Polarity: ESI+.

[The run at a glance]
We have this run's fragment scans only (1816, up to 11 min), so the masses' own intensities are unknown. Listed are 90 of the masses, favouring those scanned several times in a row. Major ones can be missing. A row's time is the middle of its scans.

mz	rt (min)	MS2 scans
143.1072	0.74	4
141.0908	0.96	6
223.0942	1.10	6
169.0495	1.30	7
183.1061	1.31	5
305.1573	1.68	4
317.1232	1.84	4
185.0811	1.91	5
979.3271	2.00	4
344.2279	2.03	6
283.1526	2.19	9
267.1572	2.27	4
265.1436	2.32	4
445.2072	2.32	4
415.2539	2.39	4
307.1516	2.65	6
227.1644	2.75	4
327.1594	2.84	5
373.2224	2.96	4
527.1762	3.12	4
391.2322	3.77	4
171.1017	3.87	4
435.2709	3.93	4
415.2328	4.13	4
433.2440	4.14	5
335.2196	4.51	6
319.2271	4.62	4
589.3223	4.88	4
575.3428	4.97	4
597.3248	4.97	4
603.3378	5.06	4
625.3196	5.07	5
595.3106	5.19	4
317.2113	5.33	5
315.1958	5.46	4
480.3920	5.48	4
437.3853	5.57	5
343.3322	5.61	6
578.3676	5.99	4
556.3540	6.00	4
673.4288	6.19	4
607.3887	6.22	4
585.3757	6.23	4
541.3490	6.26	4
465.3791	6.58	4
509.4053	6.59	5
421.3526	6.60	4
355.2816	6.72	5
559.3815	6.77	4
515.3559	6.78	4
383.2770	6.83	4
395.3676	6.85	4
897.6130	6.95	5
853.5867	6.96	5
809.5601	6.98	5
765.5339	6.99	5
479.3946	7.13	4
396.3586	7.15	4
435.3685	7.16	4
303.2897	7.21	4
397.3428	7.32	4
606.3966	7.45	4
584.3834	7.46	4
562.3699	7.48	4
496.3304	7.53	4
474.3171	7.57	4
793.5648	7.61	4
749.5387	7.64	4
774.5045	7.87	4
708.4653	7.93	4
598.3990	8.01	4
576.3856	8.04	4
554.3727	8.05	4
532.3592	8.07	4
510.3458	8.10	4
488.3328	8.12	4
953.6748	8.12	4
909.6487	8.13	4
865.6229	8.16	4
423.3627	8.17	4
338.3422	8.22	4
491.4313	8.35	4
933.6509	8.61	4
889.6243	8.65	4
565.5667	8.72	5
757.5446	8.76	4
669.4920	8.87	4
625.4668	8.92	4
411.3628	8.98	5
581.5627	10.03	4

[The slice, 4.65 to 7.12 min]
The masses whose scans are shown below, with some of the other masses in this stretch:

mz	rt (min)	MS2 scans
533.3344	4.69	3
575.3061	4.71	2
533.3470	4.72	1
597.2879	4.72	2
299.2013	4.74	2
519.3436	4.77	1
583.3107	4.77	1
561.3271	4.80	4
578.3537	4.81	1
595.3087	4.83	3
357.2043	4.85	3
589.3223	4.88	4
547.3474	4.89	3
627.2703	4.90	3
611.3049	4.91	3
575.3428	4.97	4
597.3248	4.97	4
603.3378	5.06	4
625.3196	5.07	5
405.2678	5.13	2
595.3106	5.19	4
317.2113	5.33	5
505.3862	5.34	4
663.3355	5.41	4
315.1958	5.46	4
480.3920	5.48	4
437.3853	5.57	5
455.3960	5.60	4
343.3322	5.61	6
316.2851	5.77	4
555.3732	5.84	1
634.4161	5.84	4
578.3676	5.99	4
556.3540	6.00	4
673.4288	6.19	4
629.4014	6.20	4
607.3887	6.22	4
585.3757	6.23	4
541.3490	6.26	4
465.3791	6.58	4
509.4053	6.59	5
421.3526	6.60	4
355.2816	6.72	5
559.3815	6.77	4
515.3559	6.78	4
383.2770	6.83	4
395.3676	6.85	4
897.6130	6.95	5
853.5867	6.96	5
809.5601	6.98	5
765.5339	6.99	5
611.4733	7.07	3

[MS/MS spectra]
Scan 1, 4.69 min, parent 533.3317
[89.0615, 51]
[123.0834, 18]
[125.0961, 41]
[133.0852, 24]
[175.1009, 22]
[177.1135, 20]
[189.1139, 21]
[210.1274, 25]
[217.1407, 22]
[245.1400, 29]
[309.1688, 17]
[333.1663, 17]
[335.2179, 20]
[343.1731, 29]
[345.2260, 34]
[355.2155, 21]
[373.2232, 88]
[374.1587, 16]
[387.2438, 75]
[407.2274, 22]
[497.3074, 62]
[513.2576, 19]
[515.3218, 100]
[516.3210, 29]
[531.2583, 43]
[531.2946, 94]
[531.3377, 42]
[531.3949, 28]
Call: Tentative composition C27H49O10+. A better scan would help confirm this.

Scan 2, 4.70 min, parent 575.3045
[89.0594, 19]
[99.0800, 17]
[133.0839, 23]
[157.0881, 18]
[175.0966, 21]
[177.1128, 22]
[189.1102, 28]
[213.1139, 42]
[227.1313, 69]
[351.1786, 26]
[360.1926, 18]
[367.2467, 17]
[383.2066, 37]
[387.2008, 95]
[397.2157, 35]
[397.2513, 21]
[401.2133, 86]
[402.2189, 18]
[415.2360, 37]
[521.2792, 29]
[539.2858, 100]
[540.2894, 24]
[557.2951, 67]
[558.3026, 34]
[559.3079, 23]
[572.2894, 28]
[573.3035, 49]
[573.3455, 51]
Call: Tentative composition C28H47O12+. A better scan would help confirm this.

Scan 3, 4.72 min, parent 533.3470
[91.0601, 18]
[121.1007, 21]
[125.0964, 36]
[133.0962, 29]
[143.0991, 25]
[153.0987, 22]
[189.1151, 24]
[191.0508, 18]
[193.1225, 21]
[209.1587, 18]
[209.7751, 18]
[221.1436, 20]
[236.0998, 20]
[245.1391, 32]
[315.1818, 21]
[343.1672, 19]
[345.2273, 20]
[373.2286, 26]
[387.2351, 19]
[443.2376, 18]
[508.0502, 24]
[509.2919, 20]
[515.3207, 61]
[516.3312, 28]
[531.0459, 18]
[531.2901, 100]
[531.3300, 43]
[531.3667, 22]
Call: Tentative composition C31H49O7+.

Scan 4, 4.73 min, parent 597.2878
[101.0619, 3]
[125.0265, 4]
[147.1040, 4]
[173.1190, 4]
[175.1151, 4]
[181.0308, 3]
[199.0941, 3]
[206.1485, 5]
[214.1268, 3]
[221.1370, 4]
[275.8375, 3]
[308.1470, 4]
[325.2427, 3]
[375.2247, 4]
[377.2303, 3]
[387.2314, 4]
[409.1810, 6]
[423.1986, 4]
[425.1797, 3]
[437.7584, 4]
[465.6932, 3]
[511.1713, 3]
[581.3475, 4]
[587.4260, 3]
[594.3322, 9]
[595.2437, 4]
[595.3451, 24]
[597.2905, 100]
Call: Tentative composition C28H46NaO12+. A better scan would help confirm this.

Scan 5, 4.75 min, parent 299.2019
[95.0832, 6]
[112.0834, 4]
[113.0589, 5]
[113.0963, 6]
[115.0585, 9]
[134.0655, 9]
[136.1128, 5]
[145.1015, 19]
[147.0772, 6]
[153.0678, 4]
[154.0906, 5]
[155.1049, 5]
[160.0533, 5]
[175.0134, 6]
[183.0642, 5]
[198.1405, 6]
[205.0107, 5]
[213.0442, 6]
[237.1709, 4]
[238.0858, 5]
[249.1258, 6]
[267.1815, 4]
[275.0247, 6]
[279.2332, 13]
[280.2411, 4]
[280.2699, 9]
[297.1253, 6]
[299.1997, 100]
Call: Tentative composition C20H27O2+. A better scan would help confirm this.

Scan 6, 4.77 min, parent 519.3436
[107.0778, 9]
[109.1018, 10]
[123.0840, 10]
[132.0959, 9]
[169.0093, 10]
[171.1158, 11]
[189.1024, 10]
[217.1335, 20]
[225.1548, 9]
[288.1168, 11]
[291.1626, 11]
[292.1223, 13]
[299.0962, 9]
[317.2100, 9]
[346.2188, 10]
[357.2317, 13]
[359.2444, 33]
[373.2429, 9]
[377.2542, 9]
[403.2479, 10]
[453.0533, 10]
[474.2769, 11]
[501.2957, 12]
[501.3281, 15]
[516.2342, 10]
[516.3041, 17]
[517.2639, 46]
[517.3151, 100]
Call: Small ions: 109.1018 C8H13+.

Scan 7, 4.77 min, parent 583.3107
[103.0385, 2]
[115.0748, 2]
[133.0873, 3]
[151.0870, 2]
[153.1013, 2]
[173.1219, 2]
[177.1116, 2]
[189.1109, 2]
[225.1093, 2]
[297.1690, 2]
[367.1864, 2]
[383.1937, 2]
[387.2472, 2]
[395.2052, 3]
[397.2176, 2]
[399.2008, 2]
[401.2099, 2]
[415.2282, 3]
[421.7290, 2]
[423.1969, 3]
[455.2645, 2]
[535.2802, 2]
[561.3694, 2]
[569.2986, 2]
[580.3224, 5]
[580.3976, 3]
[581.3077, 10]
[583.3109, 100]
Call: The ion is C28H48NaO11+. Another ion of the same compound would help confirm this.

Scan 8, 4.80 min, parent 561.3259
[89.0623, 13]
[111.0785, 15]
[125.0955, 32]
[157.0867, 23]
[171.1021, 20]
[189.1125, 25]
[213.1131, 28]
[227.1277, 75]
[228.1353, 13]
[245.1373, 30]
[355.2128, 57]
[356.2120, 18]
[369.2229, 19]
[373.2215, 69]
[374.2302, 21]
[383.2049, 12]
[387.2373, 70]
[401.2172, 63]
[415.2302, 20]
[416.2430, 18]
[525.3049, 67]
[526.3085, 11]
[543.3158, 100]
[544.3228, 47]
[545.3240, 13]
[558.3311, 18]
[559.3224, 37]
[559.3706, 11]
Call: Tentative composition C28H49O11+.
Peak formulas, by exact mass:
  125.0955 = C8H13O+
  157.0867 = C8H13O3+
  171.1021 = C9H15O3+
  189.1125 = C9H17O4+
  213.1131 = C11H17O4+
  227.1277 = C12H19O4+
  245.1373 = C12H21O5+
  355.2128 = C19H31O6+
  373.2215 = C19H33O7+
  383.2049 = C20H31O7+
  387.2373 = C20H35O7+
  401.2172 = C20H33O8+
  525.3049 = C28H45O9+
  543.3158 = C28H47O10+
  544.3228 = C28H48O10+•

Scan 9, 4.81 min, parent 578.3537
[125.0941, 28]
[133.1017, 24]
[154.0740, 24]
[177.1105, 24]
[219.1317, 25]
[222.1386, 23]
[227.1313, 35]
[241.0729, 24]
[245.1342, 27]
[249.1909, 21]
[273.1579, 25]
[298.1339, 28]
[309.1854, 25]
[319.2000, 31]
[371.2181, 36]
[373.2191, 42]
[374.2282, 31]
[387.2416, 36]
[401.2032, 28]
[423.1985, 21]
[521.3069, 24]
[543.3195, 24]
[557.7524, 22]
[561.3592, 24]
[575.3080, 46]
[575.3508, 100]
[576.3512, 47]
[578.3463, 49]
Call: The ion is C28H52NO11+. A better scan would help confirm this.

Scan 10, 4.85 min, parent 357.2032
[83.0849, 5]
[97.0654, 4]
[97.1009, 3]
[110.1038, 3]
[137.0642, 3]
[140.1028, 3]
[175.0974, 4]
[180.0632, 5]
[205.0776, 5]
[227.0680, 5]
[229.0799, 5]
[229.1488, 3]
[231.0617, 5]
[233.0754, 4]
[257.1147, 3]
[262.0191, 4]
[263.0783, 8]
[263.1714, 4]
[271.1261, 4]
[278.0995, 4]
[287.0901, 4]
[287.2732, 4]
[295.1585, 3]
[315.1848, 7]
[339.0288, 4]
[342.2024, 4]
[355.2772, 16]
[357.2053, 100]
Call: Tentative composition C20H30NaO4+. A better scan would help confirm this.

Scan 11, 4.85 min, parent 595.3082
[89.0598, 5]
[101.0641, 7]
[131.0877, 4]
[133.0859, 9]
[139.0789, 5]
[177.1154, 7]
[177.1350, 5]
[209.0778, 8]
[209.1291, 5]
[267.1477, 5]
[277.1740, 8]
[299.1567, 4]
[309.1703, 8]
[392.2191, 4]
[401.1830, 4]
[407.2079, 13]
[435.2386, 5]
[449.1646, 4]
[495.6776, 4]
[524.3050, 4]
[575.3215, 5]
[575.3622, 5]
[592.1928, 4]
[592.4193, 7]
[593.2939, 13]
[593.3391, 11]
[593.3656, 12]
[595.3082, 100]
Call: Tentative composition C29H48NaO11+. Another ion of the same compound would help confirm this.

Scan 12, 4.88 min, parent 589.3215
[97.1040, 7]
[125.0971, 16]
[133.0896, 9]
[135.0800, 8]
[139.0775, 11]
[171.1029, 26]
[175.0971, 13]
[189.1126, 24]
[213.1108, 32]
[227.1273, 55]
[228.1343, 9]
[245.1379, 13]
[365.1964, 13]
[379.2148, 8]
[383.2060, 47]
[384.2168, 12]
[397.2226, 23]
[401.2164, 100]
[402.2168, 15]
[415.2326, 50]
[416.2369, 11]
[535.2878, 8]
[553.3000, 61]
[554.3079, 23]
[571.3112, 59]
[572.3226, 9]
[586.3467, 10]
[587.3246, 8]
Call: Tentative composition C29H49O12+.
Peak formulas, by exact mass:
  125.0971 = C8H13O+
  135.0800 = C9H11O+
  175.0971 = C8H15O4+
  189.1126 = C9H17O4+
  227.1273 = C12H19O4+
  245.1379 = C12H21O5+
  365.1964 = C20H29O6+
  383.2060 = C20H31O7+
  397.2226 = C21H33O7+
  401.2164 = C20H33O8+
  415.2326 = C21H35O8+
  553.3000 = C29H45O10+
  554.3079 = C29H46O10+•
  571.3112 = C29H47O11+

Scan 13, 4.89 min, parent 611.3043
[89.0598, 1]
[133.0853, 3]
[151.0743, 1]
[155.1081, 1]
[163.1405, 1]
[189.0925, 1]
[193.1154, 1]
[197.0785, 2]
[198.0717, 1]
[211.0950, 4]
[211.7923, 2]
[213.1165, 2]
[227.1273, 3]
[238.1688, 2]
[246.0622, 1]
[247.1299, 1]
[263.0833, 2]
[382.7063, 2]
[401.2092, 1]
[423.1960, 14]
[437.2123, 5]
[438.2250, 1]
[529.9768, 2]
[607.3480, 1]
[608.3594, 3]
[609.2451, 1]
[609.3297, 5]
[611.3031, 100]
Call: The ion is C29H48NaO12+. A better scan would help confirm this.

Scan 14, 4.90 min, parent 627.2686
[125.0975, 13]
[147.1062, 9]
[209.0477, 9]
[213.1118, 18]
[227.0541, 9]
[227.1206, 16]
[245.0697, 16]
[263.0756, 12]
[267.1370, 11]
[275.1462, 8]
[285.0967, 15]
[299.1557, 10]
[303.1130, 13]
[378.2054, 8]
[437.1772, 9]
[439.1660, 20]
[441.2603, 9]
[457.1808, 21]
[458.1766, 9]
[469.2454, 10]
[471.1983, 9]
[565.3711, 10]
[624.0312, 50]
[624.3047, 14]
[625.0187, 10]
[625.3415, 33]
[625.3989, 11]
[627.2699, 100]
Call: Tentative composition C36H39N2O8+. Another ion of the same compound would help confirm this.

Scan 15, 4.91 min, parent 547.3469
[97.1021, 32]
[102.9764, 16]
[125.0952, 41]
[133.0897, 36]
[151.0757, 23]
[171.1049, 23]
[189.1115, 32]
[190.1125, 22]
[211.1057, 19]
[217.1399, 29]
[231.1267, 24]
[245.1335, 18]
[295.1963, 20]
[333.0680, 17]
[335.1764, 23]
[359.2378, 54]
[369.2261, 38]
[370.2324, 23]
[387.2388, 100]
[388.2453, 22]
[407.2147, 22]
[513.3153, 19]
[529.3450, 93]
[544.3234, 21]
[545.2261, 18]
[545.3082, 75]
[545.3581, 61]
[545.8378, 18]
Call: Tentative composition C28H51O10+. A better scan would help confirm this.

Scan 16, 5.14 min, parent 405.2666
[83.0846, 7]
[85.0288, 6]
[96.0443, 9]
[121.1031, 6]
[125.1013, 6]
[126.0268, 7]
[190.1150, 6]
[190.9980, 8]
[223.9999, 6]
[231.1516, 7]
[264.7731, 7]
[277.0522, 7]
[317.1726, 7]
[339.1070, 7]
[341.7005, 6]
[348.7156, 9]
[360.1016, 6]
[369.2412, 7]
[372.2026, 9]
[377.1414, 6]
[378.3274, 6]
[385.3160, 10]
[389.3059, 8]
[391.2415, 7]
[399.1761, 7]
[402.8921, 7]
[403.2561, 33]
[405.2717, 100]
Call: Small ions: 96.0443 C5H6NO+, 85.0288 C4H5O2+.

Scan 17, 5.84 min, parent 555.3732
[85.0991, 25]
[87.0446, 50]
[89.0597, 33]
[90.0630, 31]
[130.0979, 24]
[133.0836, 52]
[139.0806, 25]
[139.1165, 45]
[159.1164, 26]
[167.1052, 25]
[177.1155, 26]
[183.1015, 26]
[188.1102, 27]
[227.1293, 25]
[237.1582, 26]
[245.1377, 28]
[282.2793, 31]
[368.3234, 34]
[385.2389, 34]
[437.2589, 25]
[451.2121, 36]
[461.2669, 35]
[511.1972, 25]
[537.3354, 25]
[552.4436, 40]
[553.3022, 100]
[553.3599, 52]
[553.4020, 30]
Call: Small ions: 159.1164 C12H15+, 89.0597 C4H9O2+, 87.0446 C4H7O2+. Possible markers: 89.0597 (polyethylene glycol unit).

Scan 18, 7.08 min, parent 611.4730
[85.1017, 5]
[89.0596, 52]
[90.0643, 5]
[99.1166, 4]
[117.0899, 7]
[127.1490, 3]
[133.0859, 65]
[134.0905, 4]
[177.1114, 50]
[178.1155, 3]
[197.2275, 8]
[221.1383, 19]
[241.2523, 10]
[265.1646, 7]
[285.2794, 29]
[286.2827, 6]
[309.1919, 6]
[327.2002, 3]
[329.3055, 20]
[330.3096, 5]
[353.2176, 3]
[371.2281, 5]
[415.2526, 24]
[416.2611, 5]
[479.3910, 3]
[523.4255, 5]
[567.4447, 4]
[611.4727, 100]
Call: [M+H]+ of C32H66O10; probably CCCCCCCCCCCCCCOCCOCCOCCOCCOCCOCCOCCOCCOCCO or a near isomer. Likely class: Organooxygen compounds.
Peak formulas, by exact mass:
  85.1017 = C6H13+
  89.0596 = C4H9O2+
  99.1166 = C7H15+
  127.1490 = C9H19+
  133.0859 = C6H13O3+
  177.1114 = C8H17O4+
  221.1383 = C10H21O5+
  241.2523 = C16H33O+
  265.1646 = C12H25O6+
  285.2794 = C18H37O2+
  309.1919 = C14H29O7+
  327.2002 = C14H31O8+
  329.3055 = C20H41O3+
  353.2176 = C16H33O8+
  371.2281 = C16H35O9+
  415.2526 = C18H39O10+
  567.4447 = C30H63O9+
  611.4727 = C32H67O10+ precursor

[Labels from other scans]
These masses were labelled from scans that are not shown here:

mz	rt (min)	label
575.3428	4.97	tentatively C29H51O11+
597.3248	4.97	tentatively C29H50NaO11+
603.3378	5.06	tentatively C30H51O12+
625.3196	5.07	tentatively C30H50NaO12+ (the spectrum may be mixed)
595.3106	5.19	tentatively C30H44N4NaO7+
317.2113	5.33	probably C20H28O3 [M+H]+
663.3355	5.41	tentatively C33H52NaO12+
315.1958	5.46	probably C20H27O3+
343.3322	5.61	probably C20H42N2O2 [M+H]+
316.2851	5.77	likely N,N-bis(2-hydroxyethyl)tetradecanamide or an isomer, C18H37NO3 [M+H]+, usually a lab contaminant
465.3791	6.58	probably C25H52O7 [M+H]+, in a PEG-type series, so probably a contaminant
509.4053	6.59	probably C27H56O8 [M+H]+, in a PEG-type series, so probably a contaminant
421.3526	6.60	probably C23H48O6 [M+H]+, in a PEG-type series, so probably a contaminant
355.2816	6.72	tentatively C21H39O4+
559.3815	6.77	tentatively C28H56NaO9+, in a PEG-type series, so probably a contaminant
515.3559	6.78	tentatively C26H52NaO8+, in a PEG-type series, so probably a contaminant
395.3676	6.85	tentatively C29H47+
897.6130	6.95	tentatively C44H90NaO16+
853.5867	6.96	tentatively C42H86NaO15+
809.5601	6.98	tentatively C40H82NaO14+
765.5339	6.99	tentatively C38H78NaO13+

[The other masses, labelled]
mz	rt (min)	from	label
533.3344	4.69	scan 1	tentatively C27H49O10+
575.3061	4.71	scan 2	tentatively C28H47O12+
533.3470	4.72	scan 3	tentatively C31H49O7+
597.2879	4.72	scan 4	tentatively C28H46NaO12+
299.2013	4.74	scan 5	tentatively C20H27O2+
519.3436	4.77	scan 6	unlabelled
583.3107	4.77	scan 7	probably C28H48NaO11+
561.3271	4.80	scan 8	tentatively C28H49O11+
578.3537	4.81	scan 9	probably C28H52NO11+
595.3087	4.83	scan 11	tentatively C29H48NaO11+
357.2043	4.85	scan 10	tentatively C20H30NaO4+
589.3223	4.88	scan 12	tentatively C29H49O12+
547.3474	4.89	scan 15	tentatively C28H51O10+
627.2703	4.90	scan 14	tentatively C36H39N2O8+
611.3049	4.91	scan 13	probably C29H48NaO12+
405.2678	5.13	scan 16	unlabelled
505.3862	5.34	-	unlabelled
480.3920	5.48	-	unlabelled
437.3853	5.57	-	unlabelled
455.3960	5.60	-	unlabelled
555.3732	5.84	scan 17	unlabelled
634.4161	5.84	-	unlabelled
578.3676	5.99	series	likely a PEG-type polymer or detergent, one of a series with steps of C2H4O
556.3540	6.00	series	likely a PEG-type polymer or detergent, one of a series with steps of C2H4O
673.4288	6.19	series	likely a PEG-type polymer or detergent, one of a series with steps of C2H4O
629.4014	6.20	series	likely a PEG-type polymer or detergent, one of a series with steps of C2H4O
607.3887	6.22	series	likely a PEG-type polymer or detergent, one of a series with steps of C2H4O
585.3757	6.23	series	likely a PEG-type polymer or detergent, one of a series with steps of C2H4O
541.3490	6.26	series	likely a PEG-type polymer or detergent, one of a series with steps of C2H4O
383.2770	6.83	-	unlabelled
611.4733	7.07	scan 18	likely CCCCCCCCCCCCCCOCCOCCOCCOCCOCCOCCOCCOCCOCCO or an isomer, C32H66O10 [M+H]+, usually a lab contaminant